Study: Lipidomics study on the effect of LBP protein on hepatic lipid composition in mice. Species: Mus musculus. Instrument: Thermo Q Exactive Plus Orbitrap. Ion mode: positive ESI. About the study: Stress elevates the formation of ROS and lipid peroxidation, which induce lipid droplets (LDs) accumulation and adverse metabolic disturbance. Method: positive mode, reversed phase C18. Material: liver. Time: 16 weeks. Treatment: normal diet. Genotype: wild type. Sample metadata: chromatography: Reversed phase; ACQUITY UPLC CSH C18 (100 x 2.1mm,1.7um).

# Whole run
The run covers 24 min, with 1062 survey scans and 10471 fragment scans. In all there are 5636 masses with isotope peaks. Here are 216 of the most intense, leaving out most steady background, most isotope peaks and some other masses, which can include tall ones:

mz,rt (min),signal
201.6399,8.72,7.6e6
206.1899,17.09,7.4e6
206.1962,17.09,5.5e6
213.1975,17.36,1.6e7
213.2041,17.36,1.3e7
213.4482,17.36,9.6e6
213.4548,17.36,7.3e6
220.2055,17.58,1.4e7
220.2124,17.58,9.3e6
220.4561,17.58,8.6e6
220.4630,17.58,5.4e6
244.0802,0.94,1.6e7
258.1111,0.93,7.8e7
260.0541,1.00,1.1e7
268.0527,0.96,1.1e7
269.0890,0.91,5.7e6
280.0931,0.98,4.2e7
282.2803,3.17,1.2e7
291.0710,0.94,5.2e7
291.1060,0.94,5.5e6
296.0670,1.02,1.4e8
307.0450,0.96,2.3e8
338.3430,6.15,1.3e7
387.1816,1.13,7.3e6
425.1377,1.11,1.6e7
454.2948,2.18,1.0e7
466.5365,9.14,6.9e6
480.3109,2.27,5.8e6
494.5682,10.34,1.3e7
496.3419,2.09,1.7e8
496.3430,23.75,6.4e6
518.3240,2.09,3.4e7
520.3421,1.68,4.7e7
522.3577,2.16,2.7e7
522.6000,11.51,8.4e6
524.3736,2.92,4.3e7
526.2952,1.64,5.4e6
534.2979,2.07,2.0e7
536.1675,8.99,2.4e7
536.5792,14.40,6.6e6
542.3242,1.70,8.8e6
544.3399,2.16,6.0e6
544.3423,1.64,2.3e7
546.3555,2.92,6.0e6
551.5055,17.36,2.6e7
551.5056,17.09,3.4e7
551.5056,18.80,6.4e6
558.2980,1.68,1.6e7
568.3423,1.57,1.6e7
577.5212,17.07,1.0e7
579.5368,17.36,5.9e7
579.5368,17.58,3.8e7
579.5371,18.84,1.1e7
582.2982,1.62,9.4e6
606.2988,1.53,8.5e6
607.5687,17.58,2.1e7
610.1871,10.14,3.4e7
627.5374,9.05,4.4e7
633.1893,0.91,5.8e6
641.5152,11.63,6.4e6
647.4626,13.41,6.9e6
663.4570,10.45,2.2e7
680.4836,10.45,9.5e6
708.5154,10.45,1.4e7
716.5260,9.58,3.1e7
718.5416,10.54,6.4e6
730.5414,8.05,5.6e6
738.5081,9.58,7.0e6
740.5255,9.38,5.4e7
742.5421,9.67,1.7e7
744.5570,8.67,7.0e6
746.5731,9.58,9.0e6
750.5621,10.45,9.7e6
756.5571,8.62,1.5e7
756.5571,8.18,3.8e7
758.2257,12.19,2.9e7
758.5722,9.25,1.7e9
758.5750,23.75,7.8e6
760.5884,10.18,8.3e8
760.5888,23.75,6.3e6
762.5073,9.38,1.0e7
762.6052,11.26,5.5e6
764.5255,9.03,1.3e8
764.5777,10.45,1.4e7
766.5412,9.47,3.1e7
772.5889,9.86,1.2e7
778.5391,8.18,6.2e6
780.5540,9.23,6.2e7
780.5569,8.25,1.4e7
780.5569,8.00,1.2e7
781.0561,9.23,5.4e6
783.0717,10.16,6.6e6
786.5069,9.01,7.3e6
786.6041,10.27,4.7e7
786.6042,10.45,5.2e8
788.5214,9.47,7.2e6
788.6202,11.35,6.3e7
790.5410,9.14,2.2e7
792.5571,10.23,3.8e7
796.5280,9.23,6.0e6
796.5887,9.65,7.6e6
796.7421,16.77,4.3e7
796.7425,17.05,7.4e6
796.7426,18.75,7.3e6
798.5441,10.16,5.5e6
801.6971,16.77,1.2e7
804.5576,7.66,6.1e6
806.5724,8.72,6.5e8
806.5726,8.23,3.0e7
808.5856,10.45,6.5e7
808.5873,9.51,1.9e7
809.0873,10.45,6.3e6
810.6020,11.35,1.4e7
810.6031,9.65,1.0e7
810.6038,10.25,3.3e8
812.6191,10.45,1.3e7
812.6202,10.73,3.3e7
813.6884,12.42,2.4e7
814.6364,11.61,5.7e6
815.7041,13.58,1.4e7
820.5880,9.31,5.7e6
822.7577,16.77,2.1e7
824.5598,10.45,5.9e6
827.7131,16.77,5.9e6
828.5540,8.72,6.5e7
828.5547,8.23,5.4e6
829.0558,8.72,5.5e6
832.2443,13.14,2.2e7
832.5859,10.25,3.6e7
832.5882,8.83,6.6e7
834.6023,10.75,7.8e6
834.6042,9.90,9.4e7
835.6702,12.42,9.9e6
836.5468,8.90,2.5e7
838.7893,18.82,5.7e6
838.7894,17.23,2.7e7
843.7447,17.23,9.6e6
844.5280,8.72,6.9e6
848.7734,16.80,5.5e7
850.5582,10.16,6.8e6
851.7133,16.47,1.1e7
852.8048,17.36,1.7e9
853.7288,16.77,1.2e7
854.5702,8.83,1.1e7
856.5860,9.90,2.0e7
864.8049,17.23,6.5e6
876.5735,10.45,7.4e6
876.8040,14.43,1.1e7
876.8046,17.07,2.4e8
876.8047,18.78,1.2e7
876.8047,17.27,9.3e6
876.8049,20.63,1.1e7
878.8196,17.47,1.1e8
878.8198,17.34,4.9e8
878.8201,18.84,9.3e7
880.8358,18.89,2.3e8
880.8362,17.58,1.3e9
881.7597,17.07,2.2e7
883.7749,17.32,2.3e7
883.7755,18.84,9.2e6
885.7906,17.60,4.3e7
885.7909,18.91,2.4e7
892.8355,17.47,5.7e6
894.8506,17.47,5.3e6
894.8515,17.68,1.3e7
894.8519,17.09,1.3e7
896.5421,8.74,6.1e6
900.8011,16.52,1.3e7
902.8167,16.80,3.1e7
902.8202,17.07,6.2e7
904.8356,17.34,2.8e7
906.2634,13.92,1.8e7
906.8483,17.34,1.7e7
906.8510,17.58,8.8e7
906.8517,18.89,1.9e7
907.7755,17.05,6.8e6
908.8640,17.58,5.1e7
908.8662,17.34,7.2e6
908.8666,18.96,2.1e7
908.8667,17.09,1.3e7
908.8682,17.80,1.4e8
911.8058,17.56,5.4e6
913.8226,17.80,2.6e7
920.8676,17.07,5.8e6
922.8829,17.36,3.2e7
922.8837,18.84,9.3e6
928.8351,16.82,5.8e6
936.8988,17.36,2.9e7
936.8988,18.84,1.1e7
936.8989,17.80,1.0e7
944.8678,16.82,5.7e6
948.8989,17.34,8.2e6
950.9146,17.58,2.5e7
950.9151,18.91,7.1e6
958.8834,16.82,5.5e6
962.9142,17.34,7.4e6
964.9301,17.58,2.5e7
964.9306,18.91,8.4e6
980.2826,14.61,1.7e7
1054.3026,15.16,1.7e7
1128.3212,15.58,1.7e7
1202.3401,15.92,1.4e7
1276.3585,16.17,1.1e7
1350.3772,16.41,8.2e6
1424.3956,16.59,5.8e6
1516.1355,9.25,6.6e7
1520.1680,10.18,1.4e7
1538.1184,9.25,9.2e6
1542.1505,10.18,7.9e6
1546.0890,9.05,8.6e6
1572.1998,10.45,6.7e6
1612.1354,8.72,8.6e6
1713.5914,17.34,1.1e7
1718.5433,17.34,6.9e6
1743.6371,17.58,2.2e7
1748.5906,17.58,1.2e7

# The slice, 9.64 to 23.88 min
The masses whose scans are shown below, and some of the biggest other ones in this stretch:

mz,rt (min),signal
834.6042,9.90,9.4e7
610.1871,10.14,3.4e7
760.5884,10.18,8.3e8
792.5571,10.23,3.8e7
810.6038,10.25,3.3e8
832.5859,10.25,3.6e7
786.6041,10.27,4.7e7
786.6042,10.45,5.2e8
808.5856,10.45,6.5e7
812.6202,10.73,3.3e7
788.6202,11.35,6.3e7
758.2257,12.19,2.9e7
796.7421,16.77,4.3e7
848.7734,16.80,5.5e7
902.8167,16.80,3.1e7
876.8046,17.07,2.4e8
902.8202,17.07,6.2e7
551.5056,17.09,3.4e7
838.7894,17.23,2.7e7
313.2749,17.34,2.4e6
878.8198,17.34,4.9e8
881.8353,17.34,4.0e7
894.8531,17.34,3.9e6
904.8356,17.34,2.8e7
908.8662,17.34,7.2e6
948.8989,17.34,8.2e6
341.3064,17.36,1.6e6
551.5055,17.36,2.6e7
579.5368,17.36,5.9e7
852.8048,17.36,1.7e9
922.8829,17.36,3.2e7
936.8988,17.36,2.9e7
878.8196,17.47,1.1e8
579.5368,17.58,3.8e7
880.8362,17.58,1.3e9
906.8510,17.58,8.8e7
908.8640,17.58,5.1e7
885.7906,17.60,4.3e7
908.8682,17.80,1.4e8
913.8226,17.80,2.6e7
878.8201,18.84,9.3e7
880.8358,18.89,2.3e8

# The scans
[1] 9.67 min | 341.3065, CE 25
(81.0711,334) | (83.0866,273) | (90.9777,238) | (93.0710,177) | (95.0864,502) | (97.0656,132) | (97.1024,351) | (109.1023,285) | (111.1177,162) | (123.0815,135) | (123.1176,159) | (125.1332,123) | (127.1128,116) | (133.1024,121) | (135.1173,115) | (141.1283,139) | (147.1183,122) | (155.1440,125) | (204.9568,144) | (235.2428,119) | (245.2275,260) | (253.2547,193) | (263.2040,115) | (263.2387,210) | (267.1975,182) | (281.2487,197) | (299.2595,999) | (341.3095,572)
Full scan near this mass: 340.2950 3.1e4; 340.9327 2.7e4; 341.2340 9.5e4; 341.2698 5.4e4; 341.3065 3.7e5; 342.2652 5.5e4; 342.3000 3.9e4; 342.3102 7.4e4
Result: Ion formula C21H41O3+; adduct and structure open. May be an in-source fragment. (p = 0.99).
Assigned peaks: 81.0711 C6H9+; 83.0866 C6H11+; 93.0710 C7H9+; 95.0864 C7H11+; 97.0656 C6H9O+; 97.1024 C7H13+; 109.1023 C8H13+; 111.1177 C8H15+; 123.0815 C8H11O+; 123.1176 C9H15+; 125.1332 C9H17+; 127.1128 C8H15O+; 133.1024 C10H13+; 135.1173 C10H15+; 141.1283 C9H17O+; 147.1183 C11H15+; 155.1440 C10H19O+ (C11H22O2 lost); 245.2275 C18H29+; 253.2547 C17H33O+ (C4H8O2 lost); 263.2387 C18H31O+; 341.3095 C21H41O3+ precursor

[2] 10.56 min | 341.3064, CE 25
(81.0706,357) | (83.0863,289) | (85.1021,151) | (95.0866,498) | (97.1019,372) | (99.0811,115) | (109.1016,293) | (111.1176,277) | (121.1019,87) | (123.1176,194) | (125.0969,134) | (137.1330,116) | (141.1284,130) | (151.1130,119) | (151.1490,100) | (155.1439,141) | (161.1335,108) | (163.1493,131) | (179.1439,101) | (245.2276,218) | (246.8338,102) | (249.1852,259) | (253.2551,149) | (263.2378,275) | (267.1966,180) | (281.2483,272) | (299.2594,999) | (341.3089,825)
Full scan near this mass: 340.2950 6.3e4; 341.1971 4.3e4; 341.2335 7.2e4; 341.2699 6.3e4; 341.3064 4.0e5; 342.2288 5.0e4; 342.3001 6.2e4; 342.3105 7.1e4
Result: Ion formula C21H41O3+; adduct and structure open. May be an in-source fragment. (p = 0.99).
Assigned peaks: 81.0706 C6H9+; 83.0863 C6H11+; 85.1021 C6H13+; 95.0866 C7H11+; 97.1019 C7H13+; 99.0811 C6H11O+; 109.1016 C8H13+; 111.1176 C8H15+; 121.1019 C9H13+; 123.1176 C9H15+; 125.0969 C8H13O+; 137.1330 C10H17+; 141.1284 C9H17O+; 151.1130 C10H15O+; 151.1490 C11H19+ (C10H22O3 lost); 155.1439 C10H19O+ (C11H22O2 lost); 161.1335 C12H17+; 163.1493 C12H19+; 179.1439 C12H19O+; 245.2276 C18H29+; 253.2551 C17H33O+ (C4H8O2 lost); 341.3089 C21H41O3+ precursor

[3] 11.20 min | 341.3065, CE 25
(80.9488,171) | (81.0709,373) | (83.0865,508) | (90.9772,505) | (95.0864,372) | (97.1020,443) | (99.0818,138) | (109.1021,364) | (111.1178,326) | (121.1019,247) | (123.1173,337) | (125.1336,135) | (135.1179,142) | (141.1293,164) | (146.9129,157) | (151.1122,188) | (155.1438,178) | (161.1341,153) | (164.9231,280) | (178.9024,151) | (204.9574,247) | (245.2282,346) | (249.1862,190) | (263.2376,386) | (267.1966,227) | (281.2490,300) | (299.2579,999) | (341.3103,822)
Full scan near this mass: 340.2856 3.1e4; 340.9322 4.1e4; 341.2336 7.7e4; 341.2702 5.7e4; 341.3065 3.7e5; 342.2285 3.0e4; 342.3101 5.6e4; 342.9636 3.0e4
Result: Fragments with one fitting formula: 135.1179 C10H15+, 125.1336 C9H17+, 123.1173 C9H15+, 121.1019 C9H13+, 111.1178 C8H15+, 109.1021 C8H13+, 99.0818 C6H11O+, 97.1020 C7H13+, 95.0864 C7H11+, 83.0865 C6H11+, 81.0709 C6H9+. Formula: undetermined. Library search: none.

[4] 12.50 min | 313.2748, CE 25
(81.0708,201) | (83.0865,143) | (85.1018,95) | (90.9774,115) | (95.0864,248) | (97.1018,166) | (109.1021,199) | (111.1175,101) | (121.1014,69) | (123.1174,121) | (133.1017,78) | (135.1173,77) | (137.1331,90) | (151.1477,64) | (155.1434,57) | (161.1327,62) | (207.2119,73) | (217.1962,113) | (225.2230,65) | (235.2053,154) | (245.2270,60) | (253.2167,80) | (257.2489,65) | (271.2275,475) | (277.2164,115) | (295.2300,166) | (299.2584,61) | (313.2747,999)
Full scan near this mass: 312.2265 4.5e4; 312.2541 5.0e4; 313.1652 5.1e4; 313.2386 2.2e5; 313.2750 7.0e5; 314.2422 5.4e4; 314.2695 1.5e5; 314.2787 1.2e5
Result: Ion formula C19H37O3+; adduct and structure open. May be an in-source fragment. (p = 0.99).
Assigned peaks: 81.0708 C6H9+; 83.0865 C6H11+; 85.1018 C6H13+; 95.0864 C7H11+; 97.1018 C7H13+; 109.1021 C8H13+; 111.1175 C8H15+; 121.1014 C9H13+; 123.1174 C9H15+ (C10H22O3 lost); 133.1017 C10H13+; 135.1173 C10H15+; 137.1331 C10H17+ (C9H20O3 lost); 155.1434 C10H19O+ (C9H18O2 lost); 207.2119 C15H27+ (C4H10O3 lost); 217.1962 C16H25+; 225.2230 C15H29O+ (C4H8O2 lost); 257.2489 C16H33O2+ (C3H4O lost); 313.2747 C19H37O3+ precursor

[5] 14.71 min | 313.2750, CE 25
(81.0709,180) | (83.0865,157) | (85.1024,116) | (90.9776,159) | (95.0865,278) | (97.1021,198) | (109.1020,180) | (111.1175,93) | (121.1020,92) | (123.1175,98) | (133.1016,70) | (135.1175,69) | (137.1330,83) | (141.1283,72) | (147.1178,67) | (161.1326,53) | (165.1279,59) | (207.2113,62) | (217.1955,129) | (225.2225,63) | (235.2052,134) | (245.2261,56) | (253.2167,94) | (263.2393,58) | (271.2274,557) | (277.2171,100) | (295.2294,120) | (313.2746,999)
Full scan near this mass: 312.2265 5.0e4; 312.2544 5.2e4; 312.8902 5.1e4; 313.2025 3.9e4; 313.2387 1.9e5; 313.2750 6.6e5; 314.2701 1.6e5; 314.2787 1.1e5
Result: Ion formula C19H37O3+; adduct and structure open. May be an in-source fragment. (p = 0.99).
Assigned peaks: 81.0709 C6H9+; 83.0865 C6H11+; 85.1024 C6H13+; 95.0865 C7H11+; 97.1021 C7H13+; 109.1020 C8H13+; 111.1175 C8H15+; 121.1020 C9H13+; 123.1175 C9H15+ (C10H22O3 lost); 133.1016 C10H13+; 135.1175 C10H15+; 137.1330 C10H17+ (C9H20O3 lost); 141.1283 C9H17O+ (C10H20O2 lost); 147.1178 C11H15+; 165.1279 C11H17O+; 225.2225 C15H29O+ (C4H8O2 lost); 263.2393 C18H31O+; 313.2746 C19H37O3+ precursor

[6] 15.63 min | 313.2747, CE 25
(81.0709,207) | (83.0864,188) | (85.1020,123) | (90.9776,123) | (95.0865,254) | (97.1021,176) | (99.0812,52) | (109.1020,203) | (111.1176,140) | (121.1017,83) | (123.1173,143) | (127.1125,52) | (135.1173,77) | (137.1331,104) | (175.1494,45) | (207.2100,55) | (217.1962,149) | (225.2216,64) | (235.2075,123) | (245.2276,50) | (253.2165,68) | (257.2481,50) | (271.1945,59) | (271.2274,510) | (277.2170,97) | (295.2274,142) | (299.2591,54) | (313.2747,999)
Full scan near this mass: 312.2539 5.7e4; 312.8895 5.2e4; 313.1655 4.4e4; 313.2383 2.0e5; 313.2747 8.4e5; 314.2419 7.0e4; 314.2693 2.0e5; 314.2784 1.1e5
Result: Ion formula C19H37O3+; adduct and structure open. May be an in-source fragment. (p = 0.99).
Assigned peaks: 81.0709 C6H9+; 83.0864 C6H11+; 85.1020 C6H13+; 95.0865 C7H11+; 97.1021 C7H13+; 99.0812 C6H11O+; 109.1020 C8H13+; 111.1176 C8H15+; 121.1017 C9H13+; 123.1173 C9H15+ (C10H22O3 lost); 127.1125 C8H15O+ (C11H22O2 lost); 135.1173 C10H15+; 137.1331 C10H17+ (C9H20O3 lost); 217.1962 C16H25+; 235.2075 C16H27O+; 245.2276 C18H29+; 313.2747 C19H37O3+ precursor

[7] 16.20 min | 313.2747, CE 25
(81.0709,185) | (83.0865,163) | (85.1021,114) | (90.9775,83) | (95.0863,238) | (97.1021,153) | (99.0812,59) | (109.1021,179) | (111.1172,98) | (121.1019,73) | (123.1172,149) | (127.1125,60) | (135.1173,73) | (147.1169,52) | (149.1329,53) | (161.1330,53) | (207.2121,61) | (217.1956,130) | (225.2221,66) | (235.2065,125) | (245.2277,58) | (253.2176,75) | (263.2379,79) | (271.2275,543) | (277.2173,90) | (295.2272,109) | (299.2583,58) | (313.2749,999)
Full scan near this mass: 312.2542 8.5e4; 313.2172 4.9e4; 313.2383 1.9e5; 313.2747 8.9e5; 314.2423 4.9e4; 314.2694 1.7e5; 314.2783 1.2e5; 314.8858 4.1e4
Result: Ion formula C19H37O3+; adduct and structure open. May be an in-source fragment. (p = 0.99).
Assigned peaks: 81.0709 C6H9+; 83.0865 C6H11+; 85.1021 C6H13+; 95.0863 C7H11+; 97.1021 C7H13+; 99.0812 C6H11O+; 109.1021 C8H13+; 111.1172 C8H15+; 121.1019 C9H13+; 123.1172 C9H15+ (C10H22O3 lost); 127.1125 C8H15O+ (C11H22O2 lost); 135.1173 C10H15+; 149.1329 C11H17+; 161.1330 C12H17+; 207.2121 C15H27+ (C4H10O3 lost); 245.2277 C18H29+; 253.2176 C16H29O2+ (C3H8O lost); 313.2749 C19H37O3+ precursor

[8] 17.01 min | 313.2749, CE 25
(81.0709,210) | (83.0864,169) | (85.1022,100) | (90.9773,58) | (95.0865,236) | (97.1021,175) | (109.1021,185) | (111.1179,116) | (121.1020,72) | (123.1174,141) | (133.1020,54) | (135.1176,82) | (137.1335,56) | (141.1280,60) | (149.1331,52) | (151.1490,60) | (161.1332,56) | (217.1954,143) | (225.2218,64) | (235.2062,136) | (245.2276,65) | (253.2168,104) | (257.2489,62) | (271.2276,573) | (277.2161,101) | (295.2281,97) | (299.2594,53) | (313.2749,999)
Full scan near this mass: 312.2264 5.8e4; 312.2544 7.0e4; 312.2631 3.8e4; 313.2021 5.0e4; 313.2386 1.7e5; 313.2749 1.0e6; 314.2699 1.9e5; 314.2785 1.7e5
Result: Ion formula C19H37O3+; adduct and structure open. May be an in-source fragment. (p = 0.99).
Assigned peaks: 81.0709 C6H9+; 83.0864 C6H11+; 85.1022 C6H13+; 95.0865 C7H11+; 97.1021 C7H13+; 109.1021 C8H13+; 111.1179 C8H15+; 121.1020 C9H13+; 123.1174 C9H15+ (C10H22O3 lost); 133.1020 C10H13+; 135.1176 C10H15+; 137.1335 C10H17+ (C9H20O3 lost); 141.1280 C9H17O+ (C10H20O2 lost); 149.1331 C11H17+; 151.1490 C11H19+ (C8H18O3 lost); 161.1332 C12H17+; 245.2276 C18H29+; 257.2489 C16H33O2+ (C3H4O lost); 313.2749 C19H37O3+ precursor

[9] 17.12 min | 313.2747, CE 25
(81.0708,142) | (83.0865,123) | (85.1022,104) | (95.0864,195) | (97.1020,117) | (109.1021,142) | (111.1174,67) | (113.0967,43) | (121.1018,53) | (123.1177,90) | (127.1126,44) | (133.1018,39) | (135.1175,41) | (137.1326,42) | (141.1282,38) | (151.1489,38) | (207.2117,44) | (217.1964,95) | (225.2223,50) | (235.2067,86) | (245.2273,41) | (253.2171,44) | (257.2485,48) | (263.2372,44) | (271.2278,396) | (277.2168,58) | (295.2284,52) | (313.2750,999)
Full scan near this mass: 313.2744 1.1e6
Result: Ion formula C19H37O3+; adduct and structure open. May be an in-source fragment. (p = 0.99).
Assigned peaks: 81.0708 C6H9+; 83.0865 C6H11+; 85.1022 C6H13+; 95.0864 C7H11+; 97.1020 C7H13+; 109.1021 C8H13+; 111.1174 C8H15+; 113.0967 C7H13O+; 121.1018 C9H13+; 123.1177 C9H15+ (C10H22O3 lost); 127.1126 C8H15O+ (C11H22O2 lost); 133.1018 C10H13+; 135.1175 C10H15+; 141.1282 C9H17O+ (C10H20O2 lost); 151.1489 C11H19+ (C8H18O3 lost); 207.2117 C15H27+ (C4H10O3 lost); 217.1964 C16H25+; 225.2223 C15H29O+ (C4H8O2 lost); 235.2067 C16H27O+; 313.2750 C19H37O3+ precursor

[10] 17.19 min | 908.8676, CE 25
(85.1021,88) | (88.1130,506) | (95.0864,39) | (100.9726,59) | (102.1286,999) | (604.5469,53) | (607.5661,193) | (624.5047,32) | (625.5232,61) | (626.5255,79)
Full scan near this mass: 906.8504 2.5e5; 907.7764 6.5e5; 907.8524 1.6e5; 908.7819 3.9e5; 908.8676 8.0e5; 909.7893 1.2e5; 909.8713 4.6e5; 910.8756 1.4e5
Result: Tentative composition C57H114NO6+. A better scan would help confirm this. (p = 0.78).
Assigned peaks: 85.1021 C6H13+

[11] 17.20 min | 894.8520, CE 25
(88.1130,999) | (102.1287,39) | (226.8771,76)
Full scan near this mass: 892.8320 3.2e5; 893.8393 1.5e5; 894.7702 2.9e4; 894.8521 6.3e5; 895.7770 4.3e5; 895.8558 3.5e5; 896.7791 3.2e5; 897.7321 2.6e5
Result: Tentative composition C56H112NO6+. (p = 0.87)

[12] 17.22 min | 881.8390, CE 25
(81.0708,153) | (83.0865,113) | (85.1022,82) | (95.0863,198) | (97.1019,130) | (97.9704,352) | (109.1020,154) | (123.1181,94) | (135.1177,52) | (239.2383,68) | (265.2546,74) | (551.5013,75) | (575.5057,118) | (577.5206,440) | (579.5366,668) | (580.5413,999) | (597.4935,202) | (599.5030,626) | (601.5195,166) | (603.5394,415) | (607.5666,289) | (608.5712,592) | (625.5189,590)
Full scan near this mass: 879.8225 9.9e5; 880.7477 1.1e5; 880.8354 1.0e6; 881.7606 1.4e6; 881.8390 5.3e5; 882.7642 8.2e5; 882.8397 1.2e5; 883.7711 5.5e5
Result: Ion formula C55H110NO6+; adduct and structure open. The selected precursor is its M+1 isotope peak. The spectrum may be mixed.

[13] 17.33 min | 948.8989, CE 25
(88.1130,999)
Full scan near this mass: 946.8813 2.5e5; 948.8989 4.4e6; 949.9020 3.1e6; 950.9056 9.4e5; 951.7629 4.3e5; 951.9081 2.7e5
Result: Tentative composition C60H118NO6+. (p = 0.82)

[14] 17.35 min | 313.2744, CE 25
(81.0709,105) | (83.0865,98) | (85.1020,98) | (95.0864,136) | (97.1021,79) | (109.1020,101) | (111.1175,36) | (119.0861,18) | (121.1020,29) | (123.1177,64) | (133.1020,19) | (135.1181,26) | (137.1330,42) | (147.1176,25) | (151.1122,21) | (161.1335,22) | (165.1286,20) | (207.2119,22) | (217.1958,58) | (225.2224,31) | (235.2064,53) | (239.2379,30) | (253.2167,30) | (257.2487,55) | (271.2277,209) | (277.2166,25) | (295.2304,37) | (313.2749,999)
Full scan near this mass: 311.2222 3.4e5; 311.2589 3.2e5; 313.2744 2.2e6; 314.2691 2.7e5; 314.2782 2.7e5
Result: Ion formula C19H37O3+; adduct and structure open. (p = 0.99).
Assigned peaks: 81.0709 C6H9+; 83.0865 C6H11+; 85.1020 C6H13+; 95.0864 C7H11+; 97.1021 C7H13+; 109.1020 C8H13+; 111.1175 C8H15+; 119.0861 C9H11+; 121.1020 C9H13+; 123.1177 C9H15+ (C10H22O3 lost); 133.1020 C10H13+; 135.1181 C10H15+; 137.1330 C10H17+ (C9H20O3 lost); 147.1176 C11H15+; 151.1122 C10H15O+; 161.1335 C12H17+; 165.1286 C11H17O+; 207.2119 C15H27+ (C4H10O3 lost); 225.2224 C15H29O+ (C4H8O2 lost); 257.2487 C16H33O2+ (C3H4O lost); 313.2749 C19H37O3+ precursor

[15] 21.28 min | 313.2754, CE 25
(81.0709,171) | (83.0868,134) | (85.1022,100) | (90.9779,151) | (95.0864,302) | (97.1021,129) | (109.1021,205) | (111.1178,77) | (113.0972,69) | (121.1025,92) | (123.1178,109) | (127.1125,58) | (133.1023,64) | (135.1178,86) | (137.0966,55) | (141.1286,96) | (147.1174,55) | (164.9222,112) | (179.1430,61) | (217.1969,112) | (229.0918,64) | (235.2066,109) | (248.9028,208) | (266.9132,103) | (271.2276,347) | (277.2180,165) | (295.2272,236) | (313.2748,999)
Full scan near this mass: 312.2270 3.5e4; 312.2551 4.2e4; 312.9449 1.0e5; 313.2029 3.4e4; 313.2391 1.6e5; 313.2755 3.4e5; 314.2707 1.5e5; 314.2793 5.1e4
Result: Ion formula C19H37O3+; adduct and structure open. May be an in-source fragment. (p = 0.99) The spectrum may be mixed.
Assigned peaks: 81.0709 C6H9+; 83.0868 C6H11+; 85.1022 C6H13+; 95.0864 C7H11+; 97.1021 C7H13+; 109.1021 C8H13+; 111.1178 C8H15+; 113.0972 C7H13O+; 121.1025 C9H13+; 123.1178 C9H15+ (C10H22O3 lost); 127.1125 C8H15O+ (C11H22O2 lost); 133.1023 C10H13+; 135.1178 C10H15+; 137.0966 C9H13O+; 141.1286 C9H17O+ (C10H20O2 lost); 147.1174 C11H15+; 217.1969 C16H25+; 313.2748 C19H37O3+ precursor

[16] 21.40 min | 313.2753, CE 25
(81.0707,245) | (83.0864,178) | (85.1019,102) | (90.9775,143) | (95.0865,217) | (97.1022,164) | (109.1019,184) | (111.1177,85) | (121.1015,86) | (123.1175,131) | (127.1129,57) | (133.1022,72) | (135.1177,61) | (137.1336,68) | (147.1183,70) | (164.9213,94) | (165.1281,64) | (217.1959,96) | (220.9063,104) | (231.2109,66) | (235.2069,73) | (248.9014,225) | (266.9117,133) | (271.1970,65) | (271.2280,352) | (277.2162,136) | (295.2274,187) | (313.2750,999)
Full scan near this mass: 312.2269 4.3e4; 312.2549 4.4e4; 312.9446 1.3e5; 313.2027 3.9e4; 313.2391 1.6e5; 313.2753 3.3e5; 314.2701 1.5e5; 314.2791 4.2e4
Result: Ion formula C19H37O3+; adduct and structure open. May be an in-source fragment. (p = 0.99) The spectrum may be mixed.
Assigned peaks: 81.0707 C6H9+; 83.0864 C6H11+; 85.1019 C6H13+; 95.0865 C7H11+; 97.1022 C7H13+; 109.1019 C8H13+; 111.1177 C8H15+; 121.1015 C9H13+; 123.1175 C9H15+ (C10H22O3 lost); 127.1129 C8H15O+ (C11H22O2 lost); 133.1022 C10H13+; 135.1177 C10H15+; 137.1336 C10H17+ (C9H20O3 lost); 147.1183 C11H15+; 165.1281 C11H17O+; 235.2069 C16H27O+; 313.2750 C19H37O3+ precursor

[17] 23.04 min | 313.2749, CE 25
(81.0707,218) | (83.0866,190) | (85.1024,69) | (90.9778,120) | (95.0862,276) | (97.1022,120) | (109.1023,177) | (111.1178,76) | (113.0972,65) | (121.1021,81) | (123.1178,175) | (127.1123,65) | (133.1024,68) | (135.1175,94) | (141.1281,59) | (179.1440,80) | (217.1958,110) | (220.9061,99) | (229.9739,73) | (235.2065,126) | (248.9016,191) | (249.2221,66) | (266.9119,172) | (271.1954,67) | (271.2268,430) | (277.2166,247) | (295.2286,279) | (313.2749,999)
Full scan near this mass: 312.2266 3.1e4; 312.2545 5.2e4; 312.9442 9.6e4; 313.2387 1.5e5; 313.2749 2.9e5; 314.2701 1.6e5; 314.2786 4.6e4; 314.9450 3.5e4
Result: Ion formula C19H37O3+; adduct and structure open. A better scan would help confirm this. The spectrum may be mixed.

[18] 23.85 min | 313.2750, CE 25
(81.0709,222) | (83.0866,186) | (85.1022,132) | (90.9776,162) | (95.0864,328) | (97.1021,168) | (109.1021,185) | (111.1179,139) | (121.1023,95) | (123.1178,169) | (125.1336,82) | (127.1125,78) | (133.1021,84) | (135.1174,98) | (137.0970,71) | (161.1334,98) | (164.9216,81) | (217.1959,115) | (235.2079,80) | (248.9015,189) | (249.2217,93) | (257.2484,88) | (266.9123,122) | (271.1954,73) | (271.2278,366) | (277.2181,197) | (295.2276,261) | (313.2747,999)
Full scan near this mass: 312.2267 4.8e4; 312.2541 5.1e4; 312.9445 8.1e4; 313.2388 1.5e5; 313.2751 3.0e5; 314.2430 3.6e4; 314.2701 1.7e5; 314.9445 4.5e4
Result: Ion formula C19H37O3+; adduct and structure open. May be an in-source fragment. (p = 0.99) The spectrum may be mixed.
Assigned peaks: 81.0709 C6H9+; 83.0866 C6H11+; 85.1022 C6H13+; 95.0864 C7H11+; 97.1021 C7H13+; 109.1021 C8H13+; 111.1179 C8H15+; 121.1023 C9H13+; 123.1178 C9H15+ (C10H22O3 lost); 125.1336 C9H17+ (C10H20O3 lost); 127.1125 C8H15O+ (C11H22O2 lost); 133.1021 C10H13+; 135.1174 C10H15+; 137.0970 C9H13O+; 161.1334 C12H17+; 235.2079 C16H27O+; 313.2747 C19H37O3+ precursor

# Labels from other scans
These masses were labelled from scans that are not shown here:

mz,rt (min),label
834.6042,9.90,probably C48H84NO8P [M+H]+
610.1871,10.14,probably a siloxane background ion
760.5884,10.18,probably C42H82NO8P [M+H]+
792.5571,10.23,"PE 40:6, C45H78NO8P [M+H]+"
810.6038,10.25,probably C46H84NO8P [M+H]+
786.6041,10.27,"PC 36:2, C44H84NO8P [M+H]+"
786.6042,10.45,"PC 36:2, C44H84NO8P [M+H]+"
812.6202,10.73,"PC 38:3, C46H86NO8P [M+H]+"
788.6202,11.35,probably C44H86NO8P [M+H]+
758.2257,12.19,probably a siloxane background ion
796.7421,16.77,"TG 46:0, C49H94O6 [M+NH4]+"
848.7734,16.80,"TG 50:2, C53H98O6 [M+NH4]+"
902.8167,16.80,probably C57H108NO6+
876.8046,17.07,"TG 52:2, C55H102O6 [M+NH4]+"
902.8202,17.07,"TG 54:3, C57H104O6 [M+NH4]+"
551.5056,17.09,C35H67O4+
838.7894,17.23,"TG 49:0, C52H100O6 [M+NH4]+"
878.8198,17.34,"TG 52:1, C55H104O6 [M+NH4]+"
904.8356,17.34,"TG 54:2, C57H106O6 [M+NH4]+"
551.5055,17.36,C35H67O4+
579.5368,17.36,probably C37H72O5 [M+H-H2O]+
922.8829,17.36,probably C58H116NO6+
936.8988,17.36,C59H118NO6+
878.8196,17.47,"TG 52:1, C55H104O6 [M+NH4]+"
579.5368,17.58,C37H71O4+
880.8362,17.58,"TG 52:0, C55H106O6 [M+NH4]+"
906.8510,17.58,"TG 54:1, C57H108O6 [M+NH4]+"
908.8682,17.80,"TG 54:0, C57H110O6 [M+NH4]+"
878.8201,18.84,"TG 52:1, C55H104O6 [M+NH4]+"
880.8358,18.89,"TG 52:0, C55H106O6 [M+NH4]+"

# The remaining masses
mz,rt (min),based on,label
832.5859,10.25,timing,probably [M+Na]+ of the molecule that gives 810.6038 (C46H84NO8P)
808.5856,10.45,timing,probably [M+Na]+ of the molecule that gives 786.6042 (PC 36:2)
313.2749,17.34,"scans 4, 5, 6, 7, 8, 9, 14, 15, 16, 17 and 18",C19H37O3+
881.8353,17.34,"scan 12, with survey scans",probably an isotope peak of 878.8198
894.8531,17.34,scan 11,tentatively C56H112NO6+
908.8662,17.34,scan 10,tentatively C57H114NO6+
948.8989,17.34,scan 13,tentatively C60H118NO6+
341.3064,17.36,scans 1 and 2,C21H41O3+
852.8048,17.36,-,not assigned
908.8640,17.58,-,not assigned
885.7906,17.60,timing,probably [M+Na]+ of the molecule that gives 880.8362 (TG 52:0)
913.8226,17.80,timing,probably [M+Na]+ of the molecule that gives 908.8682 (TG 54:0)

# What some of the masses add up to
- At 10.25 min, 2 masses probably come from one molecule, C46H84NO8P: 810.6038 [M+H]+ and 832.5859 [M+Na]+.
- At 10.45 min, 2 masses probably come from one molecule, PC 36:2 (C44H84NO8P): 786.6042 [M+H]+ and 808.5856 [M+Na]+.
- At 17.58 min, 2 masses probably come from one molecule, TG 52:0 (C55H106O6): 880.8362 [M+NH4]+ and 885.7906 [M+Na]+.
- At 17.80 min, 2 masses probably come from one molecule, TG 54:0 (C57H110O6): 908.8682 [M+NH4]+ and 913.8226 [M+Na]+.